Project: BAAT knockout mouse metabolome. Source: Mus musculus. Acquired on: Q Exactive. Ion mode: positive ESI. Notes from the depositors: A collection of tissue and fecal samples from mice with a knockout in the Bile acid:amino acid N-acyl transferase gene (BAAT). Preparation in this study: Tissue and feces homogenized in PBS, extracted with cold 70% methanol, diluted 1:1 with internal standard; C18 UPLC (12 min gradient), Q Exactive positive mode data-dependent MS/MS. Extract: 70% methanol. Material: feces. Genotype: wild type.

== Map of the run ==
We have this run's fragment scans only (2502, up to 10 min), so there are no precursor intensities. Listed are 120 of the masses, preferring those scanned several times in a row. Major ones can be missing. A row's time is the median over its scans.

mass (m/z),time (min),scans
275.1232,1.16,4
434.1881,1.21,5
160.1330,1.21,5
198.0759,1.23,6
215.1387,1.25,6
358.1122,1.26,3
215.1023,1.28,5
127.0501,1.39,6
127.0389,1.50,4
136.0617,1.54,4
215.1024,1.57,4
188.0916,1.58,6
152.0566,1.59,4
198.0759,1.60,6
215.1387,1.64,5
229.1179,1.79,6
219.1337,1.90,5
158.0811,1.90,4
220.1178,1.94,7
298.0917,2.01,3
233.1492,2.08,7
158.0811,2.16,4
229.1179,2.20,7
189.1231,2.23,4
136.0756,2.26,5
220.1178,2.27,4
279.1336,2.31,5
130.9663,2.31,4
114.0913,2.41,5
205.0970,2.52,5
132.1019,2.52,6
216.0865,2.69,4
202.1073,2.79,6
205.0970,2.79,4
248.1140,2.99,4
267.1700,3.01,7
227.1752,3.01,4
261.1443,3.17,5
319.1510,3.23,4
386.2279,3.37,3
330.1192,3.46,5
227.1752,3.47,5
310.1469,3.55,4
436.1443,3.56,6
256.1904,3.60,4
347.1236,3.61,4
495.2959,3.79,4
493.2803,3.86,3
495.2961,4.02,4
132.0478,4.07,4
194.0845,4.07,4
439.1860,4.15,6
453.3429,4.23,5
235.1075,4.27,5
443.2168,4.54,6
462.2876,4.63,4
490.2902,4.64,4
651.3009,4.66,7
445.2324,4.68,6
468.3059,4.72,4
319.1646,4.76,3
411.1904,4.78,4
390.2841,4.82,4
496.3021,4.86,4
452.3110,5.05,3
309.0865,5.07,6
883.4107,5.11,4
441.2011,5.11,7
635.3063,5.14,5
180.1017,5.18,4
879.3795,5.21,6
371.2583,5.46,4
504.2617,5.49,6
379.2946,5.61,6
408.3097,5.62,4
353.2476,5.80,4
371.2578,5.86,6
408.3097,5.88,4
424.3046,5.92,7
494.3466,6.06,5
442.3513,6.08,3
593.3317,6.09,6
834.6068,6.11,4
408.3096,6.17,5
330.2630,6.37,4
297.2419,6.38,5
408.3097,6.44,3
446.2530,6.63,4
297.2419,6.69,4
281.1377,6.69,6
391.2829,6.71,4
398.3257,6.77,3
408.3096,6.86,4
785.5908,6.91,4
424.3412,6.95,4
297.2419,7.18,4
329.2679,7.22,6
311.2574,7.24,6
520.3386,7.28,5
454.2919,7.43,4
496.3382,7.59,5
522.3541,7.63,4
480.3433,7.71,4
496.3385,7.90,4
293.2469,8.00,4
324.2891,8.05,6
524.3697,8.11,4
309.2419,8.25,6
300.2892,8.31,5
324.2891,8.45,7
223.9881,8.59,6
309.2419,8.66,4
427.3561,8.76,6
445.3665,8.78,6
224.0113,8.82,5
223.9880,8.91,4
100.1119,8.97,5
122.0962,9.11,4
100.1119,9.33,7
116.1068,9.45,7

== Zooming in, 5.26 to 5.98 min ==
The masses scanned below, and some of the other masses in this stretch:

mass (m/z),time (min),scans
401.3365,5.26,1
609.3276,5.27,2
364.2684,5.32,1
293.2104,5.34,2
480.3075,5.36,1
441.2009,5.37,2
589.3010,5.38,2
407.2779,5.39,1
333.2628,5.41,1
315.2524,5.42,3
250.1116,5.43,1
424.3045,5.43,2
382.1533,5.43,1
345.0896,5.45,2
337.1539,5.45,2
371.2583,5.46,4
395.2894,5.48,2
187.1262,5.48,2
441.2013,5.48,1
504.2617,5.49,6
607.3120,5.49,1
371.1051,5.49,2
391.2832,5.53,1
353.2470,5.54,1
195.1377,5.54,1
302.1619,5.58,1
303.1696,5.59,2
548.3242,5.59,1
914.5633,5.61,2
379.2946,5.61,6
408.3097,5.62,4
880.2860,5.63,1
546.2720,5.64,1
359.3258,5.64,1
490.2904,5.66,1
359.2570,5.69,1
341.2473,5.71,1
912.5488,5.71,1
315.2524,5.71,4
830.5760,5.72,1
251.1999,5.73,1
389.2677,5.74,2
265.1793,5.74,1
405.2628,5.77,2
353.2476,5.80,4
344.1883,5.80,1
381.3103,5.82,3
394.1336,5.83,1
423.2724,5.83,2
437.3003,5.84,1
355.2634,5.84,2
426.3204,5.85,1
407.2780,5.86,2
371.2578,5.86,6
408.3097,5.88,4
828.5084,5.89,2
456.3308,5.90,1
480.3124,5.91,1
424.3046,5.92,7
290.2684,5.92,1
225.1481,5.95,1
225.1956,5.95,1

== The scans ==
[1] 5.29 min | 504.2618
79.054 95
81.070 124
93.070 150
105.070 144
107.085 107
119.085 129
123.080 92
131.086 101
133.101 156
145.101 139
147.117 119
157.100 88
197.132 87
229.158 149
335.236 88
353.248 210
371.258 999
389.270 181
Composition C24H42NO8S+; not identified further.

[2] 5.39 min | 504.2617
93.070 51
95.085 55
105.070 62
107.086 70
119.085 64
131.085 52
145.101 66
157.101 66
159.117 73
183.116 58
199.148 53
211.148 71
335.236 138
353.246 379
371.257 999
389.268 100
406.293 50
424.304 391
Composition C24H42NO8S+; not identified further. Much of the strong signal is not assigned to this ion.

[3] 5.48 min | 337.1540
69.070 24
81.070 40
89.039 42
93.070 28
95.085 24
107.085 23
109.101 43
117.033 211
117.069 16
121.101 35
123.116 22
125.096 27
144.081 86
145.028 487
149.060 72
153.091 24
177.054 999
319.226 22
Likely COc1cc(C=CC(=O)NCCc2c[nH]c3ccccc23)ccc1O (C20H20N2O3, [M+H]+). Confidence 0.77.
Fragment ions: 81.070: C6H9+ | 89.039: C7H5+ | 109.101: C8H13+ | 117.033: C8H5O+ | 144.081: C10H10N+ from *CCc1c[nH]c2ccccc12 | 145.028: C9H5O2+ | 149.060: C9H9O2+ from *C=Cc1ccc(O)c(OC)c1 | 177.054: C10H9O3+ feruloyl acylium
Ranked candidates for C20H20N2O3 [M+H]+: 77% COc1cc(C=CC(=O)NCCc2c[nH]c3ccccc23)ccc1O | 23% other

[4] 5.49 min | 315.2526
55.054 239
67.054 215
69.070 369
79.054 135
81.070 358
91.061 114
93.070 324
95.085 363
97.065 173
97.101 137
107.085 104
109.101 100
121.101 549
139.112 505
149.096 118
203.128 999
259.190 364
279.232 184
Likely Dibutyl sebacate, CCCCOC(=O)CCCCCCCCC(=O)OCCCC (C18H34O4, [M+H]+). Confidence 0.89.
Fragment ions: 55.054: C4H7+ | 67.054: C5H7+ | 69.070: C5H9+ | 79.054: C6H7+ | 81.070: C6H9+ | 93.070: C7H9+ | 95.085: C7H11+ | 97.065: C6H9O+ | 97.101: C7H13+ | 107.085: C8H11+ | 109.101: C8H13+ | 121.101: C9H13+ | 139.112: C9H15O+ | 149.096: C10H13O+ | 203.128: C10H19O4+ | 259.190: C14H27O4+ from *OC(=O)CCCCCCCCC(=O)OCCCC | 279.232: C18H31O2+
Ranked candidates for C18H34O4 [M+H]+: 89% Dibutyl sebacate, CCCCOC(=O)CCCCCCCCC(=O)OCCCC | 11% other

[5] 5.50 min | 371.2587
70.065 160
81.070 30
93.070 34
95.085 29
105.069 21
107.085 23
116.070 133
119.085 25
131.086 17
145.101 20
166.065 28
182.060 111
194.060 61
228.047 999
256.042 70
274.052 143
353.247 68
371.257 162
Small ions: 116.070 C5H10NO2+, 70.065 C4H8N+. Commonly read as 70.065 (proline immonium), though other structures fit. Formula: undetermined. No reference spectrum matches.

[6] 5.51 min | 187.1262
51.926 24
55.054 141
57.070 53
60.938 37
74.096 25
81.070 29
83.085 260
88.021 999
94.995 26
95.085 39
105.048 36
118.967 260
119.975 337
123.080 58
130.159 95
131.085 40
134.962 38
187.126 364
Likely 3-cyclohexyl-1,1-dimethylthiourea, CN(C)C(=S)NC1CCCCC1 (C9H18N2S, [M+H]+). Confidence 0.73.
Fragment ions: 55.054: C4H7+ | 57.070: C4H9+ | 83.085: C6H11+ from *C1CCCCC1 | 88.021: C3H6NS+ | 187.126: C9H19N2S+ (precursor)
Ranked candidates for C9H18N2S [M+H]+: 73% 3-cyclohexyl-1,1-dimethylthiourea, CN(C)C(=S)NC1CCCCC1 | 27% other

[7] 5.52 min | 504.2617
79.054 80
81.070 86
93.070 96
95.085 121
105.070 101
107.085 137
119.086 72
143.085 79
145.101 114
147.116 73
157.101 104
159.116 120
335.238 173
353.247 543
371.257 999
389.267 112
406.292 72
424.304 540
Composition C24H42NO8S+; not identified further.

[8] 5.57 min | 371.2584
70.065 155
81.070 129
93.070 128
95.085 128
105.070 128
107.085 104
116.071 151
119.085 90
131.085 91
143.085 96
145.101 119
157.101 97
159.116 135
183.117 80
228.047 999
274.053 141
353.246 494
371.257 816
Small ions: 159.116 C12H15+, 157.101 C12H13+, 145.101 C11H13+, 143.085 C11H11+, 131.085 C10H11+, 119.085 C9H11+, 116.071 C5H10NO2+, 107.085 C8H11+, 105.070 C8H9+, 95.085 C7H11+, 93.070 C7H9+, 81.070 C6H9+, 70.065 C4H8N+. Commonly read as 70.065 (proline immonium), though other structures fit. Formula: undetermined. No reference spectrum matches.

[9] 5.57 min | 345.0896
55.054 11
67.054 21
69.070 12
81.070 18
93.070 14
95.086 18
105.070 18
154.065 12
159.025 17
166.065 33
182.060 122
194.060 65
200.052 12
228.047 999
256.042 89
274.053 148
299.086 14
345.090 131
Ion C17H17N2O4S+, likely [M+H]+ of C17H16N2O4S; structure open. This scan alone may not settle the call. Confidence 0.75.
Fragment ions: 182.060: C12H8NO+ | 194.060: C13H8NO+ | 228.047: C13H10NOS+ | 256.042: C14H10NO2S+ | 274.053: C14H12NO3S+ | 345.090: C17H17N2O4S+ (precursor)

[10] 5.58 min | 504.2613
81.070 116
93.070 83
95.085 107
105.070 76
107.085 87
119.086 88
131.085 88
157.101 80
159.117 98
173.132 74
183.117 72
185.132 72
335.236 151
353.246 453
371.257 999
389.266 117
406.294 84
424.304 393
Composition C24H42NO8S+; not identified further.

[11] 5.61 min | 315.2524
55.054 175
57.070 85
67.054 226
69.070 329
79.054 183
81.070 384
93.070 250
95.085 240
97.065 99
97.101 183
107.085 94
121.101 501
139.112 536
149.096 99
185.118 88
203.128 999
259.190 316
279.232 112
Likely Dibutyl sebacate, CCCCOC(=O)CCCCCCCCC(=O)OCCCC (C18H34O4, [M+H]+). Confidence 0.89.
Fragment ions: 55.054: C4H7+ | 57.070: C4H9+ from *CCCC | 67.054: C5H7+ | 69.070: C5H9+ | 79.054: C6H7+ | 81.070: C6H9+ | 93.070: C7H9+ | 95.085: C7H11+ | 97.065: C6H9O+ | 97.101: C7H13+ | 107.085: C8H11+ | 121.101: C9H13+ | 139.112: C9H15O+ | 149.096: C10H13O+ | 203.128: C10H19O4+ | 259.190: C14H27O4+ from *OC(=O)CCCCCCCCC(=O)OCCCC | 279.232: C18H31O2+
Ranked candidates for C18H34O4 [M+H]+: 89% Dibutyl sebacate, CCCCOC(=O)CCCCCCCCC(=O)OCCCC | 11% other

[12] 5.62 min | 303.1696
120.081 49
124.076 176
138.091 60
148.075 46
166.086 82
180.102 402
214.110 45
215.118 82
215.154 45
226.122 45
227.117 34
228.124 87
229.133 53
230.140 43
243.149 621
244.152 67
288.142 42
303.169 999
Tentatively CCC1=C(C)C(=O)NC1=Cc1[nH]c(C)c(CCC(=O)O)c1C or a related isomer (C17H22N2O3, [M+H]+). Confidence 0.51.
Fragment ions: 120.081: C8H10N+ | 124.076: C7H10NO+ | 138.091: C8H12NO+ | 148.075: C9H10NO+ | 166.086: C9H12NO2+ | 180.102: C10H14NO2+ | 215.118: C13H15N2O+ | 215.154: C14H19N2+ | 226.122: C15H16NO+ | 227.117: C14H15N2O+ | 229.133: C14H17N2O+ | 243.149: C15H19N2O+ | 303.169: C17H23N2O3+ (precursor)
Ranked candidates for C17H22N2O3 [M+H]+: 36% CCC1=C(C)C(=O)NC1=Cc1[nH]c(C)c(CCC(=O)O)c1C | 3% CCC1=C(CC)C(=Cc2[nH]cc(CCC(=O)O)c2C)NC1=O | 61% other

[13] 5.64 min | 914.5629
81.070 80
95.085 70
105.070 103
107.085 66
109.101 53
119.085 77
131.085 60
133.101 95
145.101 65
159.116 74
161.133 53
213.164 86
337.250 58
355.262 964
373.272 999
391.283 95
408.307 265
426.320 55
Small ions: 159.116 C12H15+, 145.101 C11H13+, 133.101 C10H13+, 131.085 C10H11+, 119.085 C9H11+, 109.101 C8H13+, 107.085 C8H11+, 105.070 C8H9+, 95.085 C7H11+, 81.070 C6H9+. Formula: undetermined. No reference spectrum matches.

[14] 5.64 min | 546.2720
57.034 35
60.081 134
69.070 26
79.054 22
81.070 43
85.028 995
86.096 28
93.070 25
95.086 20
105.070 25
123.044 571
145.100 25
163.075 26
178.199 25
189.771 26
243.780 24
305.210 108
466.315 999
Ion C26H44NO9S+, likely [M+H]+ of C26H43NO9S; structure open. Confidence 0.96.
Fragment ions: 60.081: C3H10N+ | 81.070: C6H9+ | 85.028: C4H5O2+ | 123.044: C7H7O2+ | 305.210: C19H29O3+ | 466.315: C26H44NO6+
Ranked candidates for C26H43NO9S [M+H]+: 22% C[N+](C)(C)CC(CC(=O)[O-])OC(=O)CCCCCCCCCCCCc1cc(O)cc(OS(=O)(=O)O)c1 (in silico) | 78% other

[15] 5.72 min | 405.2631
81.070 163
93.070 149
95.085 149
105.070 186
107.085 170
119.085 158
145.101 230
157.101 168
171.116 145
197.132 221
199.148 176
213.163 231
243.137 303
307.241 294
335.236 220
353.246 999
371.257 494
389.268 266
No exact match. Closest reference: 3-alpha-7-beta-12-keto, CC(CCC(=O)O)C1CCC2C3C(O)CC4CC(O)CCC4(C)C3CC(=O)C12C ([M+H]+ 407.2792), shifted by -2.0157 (-H2). Likely C24H36O5, observed as [M+H]+. Reads as two fewer hydrogens (one more ring or double bond). Treat the relationship as a lead only.
Fragment ions: 81.070: C6H9+ | 93.070: C7H9+ | 95.085: C7H11+ | 105.070: C8H9+ | 107.085: C8H11+ | 119.085: C9H11+ | 145.101: C11H13+ | 157.101: C12H13+ | 171.116: C13H15+ | 197.132: C15H17+ | 199.148: C15H19+ | 213.163: C16H21+ | 243.137: C16H19O2+ | 307.241: C23H31+

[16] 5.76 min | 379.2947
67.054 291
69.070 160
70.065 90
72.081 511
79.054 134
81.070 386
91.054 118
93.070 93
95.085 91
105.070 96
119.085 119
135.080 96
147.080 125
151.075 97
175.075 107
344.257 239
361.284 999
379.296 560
Ion C22H39N2O3+, likely [M+H]+ of C22H38N2O3; structure open. Confidence 0.73.
Fragment ions: 67.054: C5H7+ | 69.070: C5H9+ | 70.065: C4H8N+ | 72.081: C4H10N+ | 79.054: C6H7+ | 81.070: C6H9+ | 91.054: C7H7+ | 93.070: C7H9+ | 95.085: C7H11+ | 105.070: C8H9+ | 119.085: C9H11+ | 135.080: C9H11O+ | 147.080: C10H11O+ | 151.075: C9H11O2+ | 175.075: C11H11O2+ | 344.257: C22H34NO2+ | 361.284: C22H37N2O2+ | 379.296: C22H39N2O3+ (precursor)

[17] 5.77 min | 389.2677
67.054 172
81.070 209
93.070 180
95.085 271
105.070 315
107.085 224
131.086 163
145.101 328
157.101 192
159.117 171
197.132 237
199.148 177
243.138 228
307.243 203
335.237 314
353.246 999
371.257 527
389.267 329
Composition C24H37O4+; not identified further. Confidence 1.00.
Fragment ions: 67.054: C5H7+ | 81.070: C6H9+ | 93.070: C7H9+ | 95.085: C7H11+ | 105.070: C8H9+ | 107.085: C8H11+ | 131.086: C10H11+ | 145.101: C11H13+ | 157.101: C12H13+ | 159.117: C12H15+ | 197.132: C15H17+ | 199.148: C15H19+ | 243.138: C16H19O2+ | 307.243: C23H31+ | 335.237: C24H31O+ | 353.246: C24H33O2+ | 371.257: C24H35O3+ | 389.267: C24H37O4+ (precursor)

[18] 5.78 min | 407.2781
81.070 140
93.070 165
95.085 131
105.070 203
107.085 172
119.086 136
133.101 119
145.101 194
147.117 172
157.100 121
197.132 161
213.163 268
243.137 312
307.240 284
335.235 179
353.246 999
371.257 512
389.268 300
3-alpha-7-beta-12-keto, C24H38O5, [M+H]+, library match (level 2). SMILES CC(CCC(=O)O)C1CCC2C3C(O)CC4CC(O)CCC4(C)C3CC(=O)C12C.
Fragment ions: 81.070: C6H9+ | 93.070: C7H9+ | 95.085: C7H11+ | 105.070: C8H9+ | 107.085: C8H11+ | 119.086: C9H11+ | 133.101: C10H13+ | 145.101: C11H13+ | 147.117: C11H15+ | 157.100: C12H13+ | 197.132: C15H17+ | 213.163: C16H21+ | 307.240: C23H31+ | 335.235: C24H31O+ | 353.246: C24H33O2+ | 371.257: C24H35O3+ | 389.268: C24H37O4+

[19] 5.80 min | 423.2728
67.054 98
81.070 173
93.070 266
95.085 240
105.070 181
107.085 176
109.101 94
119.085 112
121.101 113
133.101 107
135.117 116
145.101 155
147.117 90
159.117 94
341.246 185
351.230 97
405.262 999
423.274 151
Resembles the [M+H]+ spectrum of a known compound (CC(CCC(=O)O)C1CCC2C3CC(=O)C4CC(O)CCC4(C)C3CCC12C, m/z 391.2843); the precursor differs by +O2. So [M+H]+ of C24H38O6. The link is tentative.
Fragment ions: 81.070: C6H9+ | 93.070: C7H9+ | 95.085: C7H11+ | 105.070: C8H9+ | 107.085: C8H11+ | 109.101: C8H13+ | 119.085: C9H11+ | 121.101: C9H13+ | 133.101: C10H13+ | 135.117: C10H15+ | 145.101: C11H13+ | 147.117: C11H15+ | 159.117: C12H15+ | 405.262: C24H37O5+ | 423.274: C24H39O6+ (precursor)

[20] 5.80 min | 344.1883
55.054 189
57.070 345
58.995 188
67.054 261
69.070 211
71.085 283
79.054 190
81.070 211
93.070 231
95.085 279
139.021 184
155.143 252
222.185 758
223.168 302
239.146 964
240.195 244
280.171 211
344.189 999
Ion C17H30NO4S+, likely [M+H]+ of C17H29NO4S; structure open. Confidence 0.75.
Fragment ions: 55.054: C4H7+ | 57.070: C4H9+ | 58.995: C2H3S+ | 67.054: C5H7+ | 69.070: C5H9+ | 71.085: C5H11+ | 79.054: C6H7+ | 81.070: C6H9+ | 93.070: C7H9+ | 95.085: C7H11+ | 139.021: C7H7OS+ | 155.143: C10H19O+ | 222.185: C14H24NO+ | 223.168: C14H23O2+ | 239.146: C14H23OS+ | 240.195: C14H26NO2+ | 280.171: C16H26NOS+ | 344.189: C17H30NO4S+ (precursor)

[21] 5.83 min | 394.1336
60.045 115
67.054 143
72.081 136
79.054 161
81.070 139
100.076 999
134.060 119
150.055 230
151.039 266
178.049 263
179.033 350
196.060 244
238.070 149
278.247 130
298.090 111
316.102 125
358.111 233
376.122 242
Ion C15H24NO11+, likely [M+H]+ of C15H23NO11; structure open. Confidence 0.93.
Fragment ions: 60.045: C2H6NO+ | 67.054: C5H7+ | 72.081: C4H10N+ | 79.054: C6H7+ | 81.070: C6H9+ | 100.076: C5H10NO+ | 134.060: C8H8NO+ | 150.055: C8H8NO2+ | 151.039: C8H7O3+ | 178.049: C9H8NO3+ | 179.033: C9H7O4+ | 196.060: C9H10NO4+ | 316.102: C13H18NO8+
Ranked candidates for C15H23NO11 [M+H]+: 30% CC(=O)NC1C(O)CC(O)(C(=O)O)OC1C(OC(C)=O)C(O)COC(C)=O | 9% CC(=O)NC(C(O)CC(=O)C(=O)O)C(O)C(OC(C)=O)C(O)COC(C)=O | 7% CC(=O)NC1C(O)CC(O)(C(=O)O)OC1C(O)C(COC(C)=O)OC(C)=O | 4% CC(=O)NC1C(C(O)C(O)CO)OC(O)(C(=O)O)C(C(C)=O)(C(C)=O)C1O | 50% other

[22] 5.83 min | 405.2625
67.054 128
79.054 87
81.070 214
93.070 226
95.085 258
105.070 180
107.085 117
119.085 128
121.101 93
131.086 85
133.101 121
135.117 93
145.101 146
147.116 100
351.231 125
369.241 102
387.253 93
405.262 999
Elutes with scan 19, and together they fit one molecule, C24H38O6, as [M+H]+ there and [M+H-H2O]+ here. So this ion is probably C24H37O5+.
Fragment ions: 67.054: C5H7+ | 79.054: C6H7+ | 81.070: C6H9+ | 93.070: C7H9+ | 95.085: C7H11+ | 105.070: C8H9+ | 107.085: C8H11+ | 119.085: C9H11+ | 121.101: C9H13+ | 131.086: C10H11+ | 133.101: C10H13+ | 135.117: C10H15+ | 145.101: C11H13+ | 147.116: C11H15+ | 405.262: C24H37O5+ (precursor)

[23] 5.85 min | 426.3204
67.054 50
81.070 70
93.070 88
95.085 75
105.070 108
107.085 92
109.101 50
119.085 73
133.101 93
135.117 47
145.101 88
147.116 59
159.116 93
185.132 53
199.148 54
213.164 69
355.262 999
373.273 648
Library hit: cholic acid; C24H40O5; [M+NH4]+; CC(CCC(=O)O)C1CCC2C3C(O)CC4CC(O)CCC4(C)C3CC(O)C12C.
Fragment ions: 67.054: C5H7+ | 81.070: C6H9+ | 93.070: C7H9+ | 95.085: C7H11+ | 105.070: C8H9+ | 107.085: C8H11+ | 109.101: C8H13+ | 119.085: C9H11+ | 133.101: C10H13+ | 145.101: C11H13+ | 147.116: C11H15+ | 159.116: C12H15+ | 185.132: C14H17+ | 199.148: C15H19+ | 213.164: C16H21+ | 355.262: C24H35O2+ | 373.273: C24H37O3+

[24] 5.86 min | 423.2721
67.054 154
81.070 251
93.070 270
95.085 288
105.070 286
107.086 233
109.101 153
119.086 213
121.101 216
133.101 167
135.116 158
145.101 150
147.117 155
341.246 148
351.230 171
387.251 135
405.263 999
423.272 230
Ion C24H39O6+, likely [M+H]+ of C24H38O6; structure open. Confidence 0.78.
Fragment ions: 67.054: C5H7+ | 81.070: C6H9+ | 93.070: C7H9+ | 95.085: C7H11+ | 105.070: C8H9+ | 107.086: C8H11+ | 109.101: C8H13+ | 119.086: C9H11+ | 121.101: C9H13+ | 133.101: C10H13+ | 135.116: C10H15+ | 145.101: C11H13+ | 147.117: C11H15+ | 341.246: C23H33O2+ | 351.230: C24H31O2+ | 387.251: C24H35O4+ | 405.263: C24H37O5+ | 423.272: C24H39O6+ (precursor)

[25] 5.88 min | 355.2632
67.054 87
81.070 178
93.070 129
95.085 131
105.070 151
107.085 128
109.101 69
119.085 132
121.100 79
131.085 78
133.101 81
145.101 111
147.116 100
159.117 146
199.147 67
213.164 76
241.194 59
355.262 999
Composition C24H35O2+; not identified further. Possibly formed in the source. Confidence 1.00.
Fragment ions: 67.054: C5H7+ | 81.070: C6H9+ | 93.070: C7H9+ | 95.085: C7H11+ | 105.070: C8H9+ | 107.085: C8H11+ | 109.101: C8H13+ | 119.085: C9H11+ | 121.100: C9H13+ | 131.085: C10H11+ | 133.101: C10H13+ | 145.101: C11H13+ | 147.116: C11H15+ | 159.117: C12H15+ | 199.147: C15H19+ | 213.164: C16H21+ | 241.194: C18H25+ | 355.262: C24H35O2+ (precursor)

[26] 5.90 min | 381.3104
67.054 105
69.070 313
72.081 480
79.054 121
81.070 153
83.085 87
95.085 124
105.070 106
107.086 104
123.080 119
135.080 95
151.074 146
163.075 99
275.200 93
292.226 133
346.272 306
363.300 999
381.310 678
Tentative composition C22H41N2O3+. Confidence 0.56.
Fragment ions: 67.054: C5H7+ | 69.070: C5H9+ | 72.081: C4H10N+ | 79.054: C6H7+ | 81.070: C6H9+ | 83.085: C6H11+ | 95.085: C7H11+ | 105.070: C8H9+ | 107.086: C8H11+ | 123.080: C8H11O+ | 135.080: C9H11O+ | 151.074: C9H11O2+ | 163.075: C10H11O2+ | 292.226: C18H30NO2+ | 363.300: C22H39N2O2+ | 381.310: C22H41N2O3+ (precursor)

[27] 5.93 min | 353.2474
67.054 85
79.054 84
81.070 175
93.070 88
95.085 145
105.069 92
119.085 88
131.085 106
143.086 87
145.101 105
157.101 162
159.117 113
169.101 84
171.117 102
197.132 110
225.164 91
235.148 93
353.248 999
Composition C24H33O2+; not identified further. Possibly formed in the source. Confidence 0.92.
Fragment ions: 67.054: C5H7+ | 79.054: C6H7+ | 81.070: C6H9+ | 93.070: C7H9+ | 95.085: C7H11+ | 105.069: C8H9+ | 119.085: C9H11+ | 131.085: C10H11+ | 143.086: C11H11+ | 145.101: C11H13+ | 157.101: C12H13+ | 159.117: C12H15+ | 169.101: C13H13+ | 171.117: C13H15+ | 197.132: C15H17+ | 225.164: C17H21+ | 235.148: C18H19+ | 353.248: C24H33O2+ (precursor)

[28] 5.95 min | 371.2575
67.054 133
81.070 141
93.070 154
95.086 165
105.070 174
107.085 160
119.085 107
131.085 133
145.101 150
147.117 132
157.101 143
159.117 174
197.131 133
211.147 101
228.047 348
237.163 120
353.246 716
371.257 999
Elutes with scan 18, and the two masses fit one molecule, C24H38O5, as [M+H]+ there and [M+H-2H2O]+ here. That would make the ion C24H35O3+.
Fragment ions: 67.054: C5H7+ | 81.070: C6H9+ | 93.070: C7H9+ | 95.086: C7H11+ | 105.070: C8H9+ | 107.085: C8H11+ | 119.085: C9H11+ | 131.085: C10H11+ | 145.101: C11H13+ | 147.117: C11H15+ | 157.101: C12H13+ | 159.117: C12H15+ | 197.131: C15H17+ | 211.147: C16H19+ | 237.163: C18H21+ | 353.246: C24H33O2+ | 371.257: C24H35O3+ (precursor)

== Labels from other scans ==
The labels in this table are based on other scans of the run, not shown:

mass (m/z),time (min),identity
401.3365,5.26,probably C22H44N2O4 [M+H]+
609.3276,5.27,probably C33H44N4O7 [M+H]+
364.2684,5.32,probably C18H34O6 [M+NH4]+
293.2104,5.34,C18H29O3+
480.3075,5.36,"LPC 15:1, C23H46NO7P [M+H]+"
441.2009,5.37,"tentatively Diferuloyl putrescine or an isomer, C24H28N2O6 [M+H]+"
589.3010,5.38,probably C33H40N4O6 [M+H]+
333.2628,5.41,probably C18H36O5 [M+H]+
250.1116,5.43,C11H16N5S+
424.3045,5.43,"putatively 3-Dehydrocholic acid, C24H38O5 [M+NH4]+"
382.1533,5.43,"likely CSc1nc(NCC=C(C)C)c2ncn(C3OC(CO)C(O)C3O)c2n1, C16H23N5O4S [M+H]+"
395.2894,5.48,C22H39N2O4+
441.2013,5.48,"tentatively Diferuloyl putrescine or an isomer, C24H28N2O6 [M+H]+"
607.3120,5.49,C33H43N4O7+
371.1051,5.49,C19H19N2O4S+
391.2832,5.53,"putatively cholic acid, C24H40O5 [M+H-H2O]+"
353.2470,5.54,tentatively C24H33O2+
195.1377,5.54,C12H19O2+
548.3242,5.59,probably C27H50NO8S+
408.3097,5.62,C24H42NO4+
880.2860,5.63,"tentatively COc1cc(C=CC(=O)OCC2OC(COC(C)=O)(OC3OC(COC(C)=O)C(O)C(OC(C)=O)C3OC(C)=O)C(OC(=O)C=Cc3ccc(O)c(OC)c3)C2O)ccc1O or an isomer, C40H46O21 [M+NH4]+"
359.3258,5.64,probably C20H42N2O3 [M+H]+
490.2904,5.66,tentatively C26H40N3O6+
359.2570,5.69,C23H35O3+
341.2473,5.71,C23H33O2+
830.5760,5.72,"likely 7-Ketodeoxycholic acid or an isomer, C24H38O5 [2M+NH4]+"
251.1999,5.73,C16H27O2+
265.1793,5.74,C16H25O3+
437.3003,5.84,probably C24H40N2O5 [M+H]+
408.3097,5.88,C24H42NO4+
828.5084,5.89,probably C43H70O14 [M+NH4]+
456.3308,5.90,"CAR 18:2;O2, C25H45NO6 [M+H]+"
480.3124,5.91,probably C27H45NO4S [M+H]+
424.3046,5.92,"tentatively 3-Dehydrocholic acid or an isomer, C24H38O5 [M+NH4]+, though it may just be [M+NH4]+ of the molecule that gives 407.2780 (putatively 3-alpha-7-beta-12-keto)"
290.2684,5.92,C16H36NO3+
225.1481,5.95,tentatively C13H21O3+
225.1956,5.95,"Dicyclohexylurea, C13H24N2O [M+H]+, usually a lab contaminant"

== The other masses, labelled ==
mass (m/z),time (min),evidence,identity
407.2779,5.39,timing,probably [M+H]+ of the molecule that gives 424.3045 (putatively 3-Dehydrocholic acid)
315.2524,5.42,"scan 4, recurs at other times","likely Dibutyl sebacate, C18H34O4 [M+H]+, usually a lab contaminant (perhaps background, or a peak's tail)"
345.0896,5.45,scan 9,probably C17H16N2O4S [M+H]+
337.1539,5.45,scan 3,"likely COc1cc(C=CC(=O)NCCc2c[nH]c3ccccc23)ccc1O, C20H20N2O3 [M+H]+"
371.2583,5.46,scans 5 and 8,no label
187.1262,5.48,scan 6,"likely 3-cyclohexyl-1,1-dimethylthiourea, C9H18N2S [M+H]+"
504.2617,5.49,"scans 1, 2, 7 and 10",probably C24H42NO8S+
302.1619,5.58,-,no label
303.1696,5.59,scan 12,"tentatively CCC1=C(C)C(=O)NC1=Cc1[nH]c(C)c(CCC(=O)O)c1C or an isomer, C17H22N2O3 [M+H]+"
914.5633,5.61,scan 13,no label
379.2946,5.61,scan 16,probably C22H38N2O3 [M+H]+
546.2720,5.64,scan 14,probably C26H43NO9S [M+H]+
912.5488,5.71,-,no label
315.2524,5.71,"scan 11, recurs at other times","likely Dibutyl sebacate, C18H34O4 [M+H]+, usually a lab contaminant (perhaps background, or a peak's tail)"
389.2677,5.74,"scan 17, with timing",probably [M+H-H2O]+ of the molecule that gives 830.5760 (likely 7-Ketodeoxycholic acid or an isomer)
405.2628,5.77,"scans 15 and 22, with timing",probably [M+H-H2O]+ of the molecule that gives 423.2724 (C24H38O6)
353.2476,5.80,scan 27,C24H33O2+
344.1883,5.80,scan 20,probably C17H29NO4S [M+H]+
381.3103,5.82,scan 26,tentatively C22H41N2O3+
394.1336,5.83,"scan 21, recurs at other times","probably C15H23NO11 [M+H]+ (perhaps background, or a peak's tail)"
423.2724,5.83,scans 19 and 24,probably C24H38O6 [M+H]+
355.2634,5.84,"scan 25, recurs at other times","C24H35O2+ (perhaps background, or a peak's tail)"
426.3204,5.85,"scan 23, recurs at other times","putatively cholic acid, C24H40O5 [M+NH4]+ (perhaps background, or a peak's tail)"
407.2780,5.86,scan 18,"putatively 3-alpha-7-beta-12-keto, C24H38O5 [M+H]+"
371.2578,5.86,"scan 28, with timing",probably [M+H-2H2O]+ of the molecule that gives 407.2780 (putatively 3-alpha-7-beta-12-keto)

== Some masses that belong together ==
- At 5.43 min, 2 masses probably come from one molecule, putatively 3-Dehydrocholic acid (C24H38O5): 424.3045 [M+NH4]+ and 407.2779 [M+H]+.
- At 5.72 min, 2 masses probably come from one molecule, likely 7-Ketodeoxycholic acid or an isomer (C24H38O5): 830.5760 [2M+NH4]+ and 389.2677 [M+H-H2O]+.
- At 5.83 min, 2 masses probably come from one molecule, C24H38O6: 423.2724 [M+H]+ and 405.2628 [M+H-H2O]+.
- At 5.86 min, 2 masses probably come from one molecule, putatively 3-alpha-7-beta-12-keto (C24H38O5): 407.2780 [M+H]+ and 371.2578 [M+H-2H2O]+.